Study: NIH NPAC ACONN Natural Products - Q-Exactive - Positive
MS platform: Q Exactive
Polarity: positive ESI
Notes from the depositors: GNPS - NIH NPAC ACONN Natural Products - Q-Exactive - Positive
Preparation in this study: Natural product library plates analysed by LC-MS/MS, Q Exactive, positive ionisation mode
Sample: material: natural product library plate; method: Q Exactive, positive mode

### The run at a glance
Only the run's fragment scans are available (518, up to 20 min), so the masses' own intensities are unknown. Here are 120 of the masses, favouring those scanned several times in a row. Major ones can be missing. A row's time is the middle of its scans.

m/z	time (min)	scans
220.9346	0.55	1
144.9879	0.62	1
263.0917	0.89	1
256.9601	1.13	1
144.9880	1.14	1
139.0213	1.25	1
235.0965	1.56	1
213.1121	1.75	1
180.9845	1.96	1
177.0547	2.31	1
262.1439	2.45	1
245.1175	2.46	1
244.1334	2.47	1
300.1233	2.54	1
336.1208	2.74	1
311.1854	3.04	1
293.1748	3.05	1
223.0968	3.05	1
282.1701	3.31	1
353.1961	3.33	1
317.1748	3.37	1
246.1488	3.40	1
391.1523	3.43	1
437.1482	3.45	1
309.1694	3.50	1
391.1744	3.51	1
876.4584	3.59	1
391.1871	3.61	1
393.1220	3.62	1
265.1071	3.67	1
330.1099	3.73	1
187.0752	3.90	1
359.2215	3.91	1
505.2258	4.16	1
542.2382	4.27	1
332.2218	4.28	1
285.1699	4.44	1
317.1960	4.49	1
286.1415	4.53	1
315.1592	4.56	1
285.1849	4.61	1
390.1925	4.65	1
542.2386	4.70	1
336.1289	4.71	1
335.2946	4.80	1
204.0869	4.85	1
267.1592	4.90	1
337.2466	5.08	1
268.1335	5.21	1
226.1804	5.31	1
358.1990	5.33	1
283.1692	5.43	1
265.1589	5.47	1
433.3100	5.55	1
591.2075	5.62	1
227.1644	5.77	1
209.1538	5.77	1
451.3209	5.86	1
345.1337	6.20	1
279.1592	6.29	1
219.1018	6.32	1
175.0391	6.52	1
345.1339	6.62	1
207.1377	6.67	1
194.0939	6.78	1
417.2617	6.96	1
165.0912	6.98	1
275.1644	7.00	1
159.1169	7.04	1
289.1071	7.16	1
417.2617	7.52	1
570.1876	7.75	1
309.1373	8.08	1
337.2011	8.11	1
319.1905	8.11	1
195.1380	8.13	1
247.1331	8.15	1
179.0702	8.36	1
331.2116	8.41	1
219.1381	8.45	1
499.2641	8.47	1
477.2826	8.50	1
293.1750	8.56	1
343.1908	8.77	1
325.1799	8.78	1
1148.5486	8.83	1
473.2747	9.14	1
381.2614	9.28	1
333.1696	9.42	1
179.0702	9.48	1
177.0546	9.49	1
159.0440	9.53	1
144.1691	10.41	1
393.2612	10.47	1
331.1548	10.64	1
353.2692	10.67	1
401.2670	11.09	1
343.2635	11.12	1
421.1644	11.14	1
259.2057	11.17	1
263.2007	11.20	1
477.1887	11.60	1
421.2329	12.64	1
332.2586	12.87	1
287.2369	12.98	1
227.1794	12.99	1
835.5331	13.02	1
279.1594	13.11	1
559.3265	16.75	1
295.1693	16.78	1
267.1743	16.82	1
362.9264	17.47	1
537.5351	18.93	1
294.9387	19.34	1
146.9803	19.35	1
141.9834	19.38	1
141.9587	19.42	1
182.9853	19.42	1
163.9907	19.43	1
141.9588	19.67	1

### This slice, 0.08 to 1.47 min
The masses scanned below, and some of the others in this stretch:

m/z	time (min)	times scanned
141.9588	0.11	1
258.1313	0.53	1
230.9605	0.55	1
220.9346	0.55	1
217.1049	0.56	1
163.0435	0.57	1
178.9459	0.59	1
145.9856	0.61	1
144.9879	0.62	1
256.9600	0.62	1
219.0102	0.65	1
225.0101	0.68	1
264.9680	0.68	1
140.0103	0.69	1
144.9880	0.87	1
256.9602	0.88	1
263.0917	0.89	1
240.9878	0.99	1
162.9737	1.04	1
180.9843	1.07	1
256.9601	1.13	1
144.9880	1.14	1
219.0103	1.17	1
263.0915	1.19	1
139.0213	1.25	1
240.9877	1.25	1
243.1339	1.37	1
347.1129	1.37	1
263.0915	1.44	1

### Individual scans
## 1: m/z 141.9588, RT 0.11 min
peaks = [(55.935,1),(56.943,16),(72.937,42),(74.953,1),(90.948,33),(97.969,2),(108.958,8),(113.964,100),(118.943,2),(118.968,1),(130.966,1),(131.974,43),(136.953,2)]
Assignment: Reads as inorganic or metal-containing ion. Confidence 0.80.

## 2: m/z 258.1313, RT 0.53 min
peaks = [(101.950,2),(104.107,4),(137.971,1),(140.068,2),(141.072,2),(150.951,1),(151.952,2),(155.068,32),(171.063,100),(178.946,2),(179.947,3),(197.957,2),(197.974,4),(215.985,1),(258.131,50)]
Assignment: Best ion formula, uncertain: C10H21NNaO5+. Confidence 0.63.
Fragment ions: 155.068 = C6H12NaO3+ | 171.063 = C6H12NaO4+ loss of C4H9NO | 258.131 = precursor

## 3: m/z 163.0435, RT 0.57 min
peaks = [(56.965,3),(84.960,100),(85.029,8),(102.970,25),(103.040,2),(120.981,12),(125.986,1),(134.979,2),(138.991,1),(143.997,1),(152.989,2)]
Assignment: Likely calcium adduct ion: CaC8H11O+. Confidence 0.67.

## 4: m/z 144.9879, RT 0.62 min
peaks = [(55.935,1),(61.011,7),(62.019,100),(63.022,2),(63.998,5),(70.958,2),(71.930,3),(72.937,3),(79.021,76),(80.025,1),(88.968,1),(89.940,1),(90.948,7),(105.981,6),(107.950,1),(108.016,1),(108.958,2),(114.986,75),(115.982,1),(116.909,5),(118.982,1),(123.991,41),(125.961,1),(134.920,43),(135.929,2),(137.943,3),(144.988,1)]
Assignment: Reads as inorganic or metal-containing ion. A better scan would help confirm this. Confidence 0.78.

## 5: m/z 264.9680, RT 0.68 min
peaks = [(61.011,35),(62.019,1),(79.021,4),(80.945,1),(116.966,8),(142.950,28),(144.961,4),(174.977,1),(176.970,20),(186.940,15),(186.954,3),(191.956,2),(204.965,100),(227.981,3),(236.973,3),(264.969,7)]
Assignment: Reads as inorganic or metal-containing ion. Confidence 0.80.

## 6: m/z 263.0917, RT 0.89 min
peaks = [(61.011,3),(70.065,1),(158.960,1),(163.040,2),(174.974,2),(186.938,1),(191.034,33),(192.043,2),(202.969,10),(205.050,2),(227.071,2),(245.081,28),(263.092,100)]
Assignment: C14H15O5+; most likely C14H14O5 as [M+H]+. No structure assigned. Confidence 0.95.
Fragment ions: 163.040 = C9H7O3+ | 191.034 = C10H7O4+ loss of C4H8O | 205.050 = C11H9O4+ loss of C3H6O | 227.071 = C14H11O3+ loss of 2 H2O | 245.081 = C14H13O4+ loss of H2O | 263.092 = precursor

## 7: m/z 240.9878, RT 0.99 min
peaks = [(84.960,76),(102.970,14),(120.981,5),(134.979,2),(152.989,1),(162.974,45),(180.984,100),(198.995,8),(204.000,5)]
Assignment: Reads as inorganic or metal-containing ion. A better scan would help confirm this. Confidence 0.78.

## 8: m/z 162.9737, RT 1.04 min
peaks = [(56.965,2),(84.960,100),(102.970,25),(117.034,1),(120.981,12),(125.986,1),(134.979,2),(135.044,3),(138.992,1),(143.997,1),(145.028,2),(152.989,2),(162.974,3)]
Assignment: Reads as inorganic or metal-containing ion. Confidence 0.80.

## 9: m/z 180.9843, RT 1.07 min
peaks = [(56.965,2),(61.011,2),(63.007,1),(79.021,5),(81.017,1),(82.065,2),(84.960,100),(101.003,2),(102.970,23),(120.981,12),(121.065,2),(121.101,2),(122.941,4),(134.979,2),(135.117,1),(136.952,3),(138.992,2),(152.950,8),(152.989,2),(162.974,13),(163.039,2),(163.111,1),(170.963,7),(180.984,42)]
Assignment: Likely calcium adduct ion: CaC3H9O4S+. Confidence 0.82.

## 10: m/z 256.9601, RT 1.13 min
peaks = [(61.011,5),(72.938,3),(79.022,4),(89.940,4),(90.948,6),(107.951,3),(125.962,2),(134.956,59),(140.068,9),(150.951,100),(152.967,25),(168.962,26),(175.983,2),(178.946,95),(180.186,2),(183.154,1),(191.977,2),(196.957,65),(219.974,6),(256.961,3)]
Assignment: Reads as inorganic or metal-containing ion. Confidence 0.80.

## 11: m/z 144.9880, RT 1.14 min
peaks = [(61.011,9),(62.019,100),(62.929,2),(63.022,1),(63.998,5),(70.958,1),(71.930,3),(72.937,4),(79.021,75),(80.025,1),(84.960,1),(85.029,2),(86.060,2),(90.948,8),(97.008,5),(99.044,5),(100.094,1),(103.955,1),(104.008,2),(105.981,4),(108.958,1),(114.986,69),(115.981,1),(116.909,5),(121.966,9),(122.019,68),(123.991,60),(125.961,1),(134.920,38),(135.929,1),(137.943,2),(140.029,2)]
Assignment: Reads as inorganic or metal-containing ion. Confidence 0.80.

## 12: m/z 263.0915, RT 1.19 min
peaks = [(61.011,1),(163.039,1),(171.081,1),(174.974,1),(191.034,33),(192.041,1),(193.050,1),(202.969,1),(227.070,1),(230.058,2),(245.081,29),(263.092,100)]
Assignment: C14H15O5+; most likely C14H14O5 as [M+H]+. No structure assigned. Confidence 0.97.
Fragment ions: 163.039 = C9H7O3+ | 191.034 = C10H7O4+ loss of C4H8O | 227.070 = C14H11O3+ loss of 2 H2O | 245.081 = C14H13O4+ loss of H2O | 263.092 = precursor

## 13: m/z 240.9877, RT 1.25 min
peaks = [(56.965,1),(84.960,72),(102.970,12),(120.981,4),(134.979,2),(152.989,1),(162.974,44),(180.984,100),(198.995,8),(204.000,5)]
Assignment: Reads as inorganic or metal-containing ion. A better scan would help confirm this. Confidence 0.78.

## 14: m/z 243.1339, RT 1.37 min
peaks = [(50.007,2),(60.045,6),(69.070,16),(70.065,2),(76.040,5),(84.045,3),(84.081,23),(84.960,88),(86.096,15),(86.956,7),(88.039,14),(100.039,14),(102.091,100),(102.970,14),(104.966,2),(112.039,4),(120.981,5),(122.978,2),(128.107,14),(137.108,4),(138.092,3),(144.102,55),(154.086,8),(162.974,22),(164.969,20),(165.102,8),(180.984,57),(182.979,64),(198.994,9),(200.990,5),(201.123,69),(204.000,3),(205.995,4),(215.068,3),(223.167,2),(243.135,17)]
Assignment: Mass differences fit C2H2O to 201.123. Small ions: 165.102 C9H13N2O+, 154.086 C8H12NO2+, 144.102 C7H14NO2+, 128.107 C7H14NO+, 102.091 C5H12NO+, 100.039 C4H6NO2+, 88.039 C3H6NO2+, 86.096 C5H12N+, 84.081 C5H10N+, 76.040 C2H6NO2+, 69.070 C5H9+, 60.045 C2H6NO+. No confident formula. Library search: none.

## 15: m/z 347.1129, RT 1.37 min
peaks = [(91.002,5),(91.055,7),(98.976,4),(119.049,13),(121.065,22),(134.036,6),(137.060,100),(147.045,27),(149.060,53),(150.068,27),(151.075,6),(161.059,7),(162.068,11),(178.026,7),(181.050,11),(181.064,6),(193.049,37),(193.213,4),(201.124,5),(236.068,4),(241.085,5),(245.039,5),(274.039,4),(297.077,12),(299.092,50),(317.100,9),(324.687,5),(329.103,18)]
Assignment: The ion is C18H19O7+. Confidence 1.00.
Fragment ions: 91.002 = C2H3O4+ | 91.055 = C7H7+ | 119.049 = C8H7O+ | 121.065 = C8H9O+ | 137.060 = C8H9O2+ | 147.045 = C9H7O2+ | 149.060 = C9H9O2+ | 150.068 = C9H10O2+• | 151.075 = C9H11O2+ | 161.059 = C10H9O2+ | 162.068 = C10H10O2+• | 181.050 = C9H9O4+ | 181.064 = C13H9O+ | 193.049 = C10H9O4+ | 241.085 = C15H13O3+ | 297.077 = C17H13O5+ | 299.092 = C17H15O5+ loss of CH4O2 | 329.103 = C18H17O6+ loss of H2O
Chance of each structure: guaiacylglycerol-beta-vanillic acid ether, COc1cc(C(O)C(CO)Oc2ccc(C(=O)O)cc2OC)ccc1O as [M+H-H2O]+ 27% | COc1cc(C2Oc3cc(C=O)cc(OC)c3OC2CO)ccc1O as [M+H]+ 5% | COc1cc(C2Oc3c(OC)cc(C(=O)O)cc3C2CO)ccc1O as [M+H]+ 5% | not listed 63%

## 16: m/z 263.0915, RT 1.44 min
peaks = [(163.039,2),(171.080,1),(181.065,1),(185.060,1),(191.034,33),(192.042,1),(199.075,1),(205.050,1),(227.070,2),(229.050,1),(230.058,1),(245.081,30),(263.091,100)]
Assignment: C14H15O5+; most likely C14H14O5 as [M+H]+. No structure assigned. Confidence 0.98.
Fragment ions: 163.039 = C9H7O3+ | 191.034 = C10H7O4+ loss of C4H8O | 227.070 = C14H11O3+ loss of 2 H2O | 245.081 = C14H13O4+ loss of H2O | 263.091 = precursor

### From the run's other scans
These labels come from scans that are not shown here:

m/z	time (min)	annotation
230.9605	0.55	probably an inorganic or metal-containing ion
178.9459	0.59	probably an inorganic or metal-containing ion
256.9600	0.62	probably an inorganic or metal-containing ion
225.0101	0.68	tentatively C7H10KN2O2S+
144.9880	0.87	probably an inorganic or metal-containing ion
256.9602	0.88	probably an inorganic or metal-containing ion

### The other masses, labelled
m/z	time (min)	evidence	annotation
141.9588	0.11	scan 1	probably an inorganic or metal-containing ion
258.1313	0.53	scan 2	tentatively C10H21NNaO5+
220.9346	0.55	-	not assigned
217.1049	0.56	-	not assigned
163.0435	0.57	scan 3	probably a calcium adduct ion
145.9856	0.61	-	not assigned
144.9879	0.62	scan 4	probably an inorganic or metal-containing ion
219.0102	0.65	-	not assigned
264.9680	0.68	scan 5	probably an inorganic or metal-containing ion
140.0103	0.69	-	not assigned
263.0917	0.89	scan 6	probably C14H14O5 [M+H]+
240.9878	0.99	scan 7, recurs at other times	probably an inorganic or metal-containing ion (perhaps background, or a peak's tail)
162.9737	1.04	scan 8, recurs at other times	probably an inorganic or metal-containing ion (perhaps background, or a peak's tail)
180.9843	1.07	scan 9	probably a calcium adduct ion
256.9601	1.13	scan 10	probably an inorganic or metal-containing ion
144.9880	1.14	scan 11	probably an inorganic or metal-containing ion
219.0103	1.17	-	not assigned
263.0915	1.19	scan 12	probably C14H14O5 [M+H]+
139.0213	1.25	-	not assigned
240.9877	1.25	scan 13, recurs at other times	probably an inorganic or metal-containing ion (perhaps background, or a peak's tail)
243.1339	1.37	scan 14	not assigned
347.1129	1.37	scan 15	C18H19O7+
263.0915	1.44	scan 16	probably C14H14O5 [M+H]+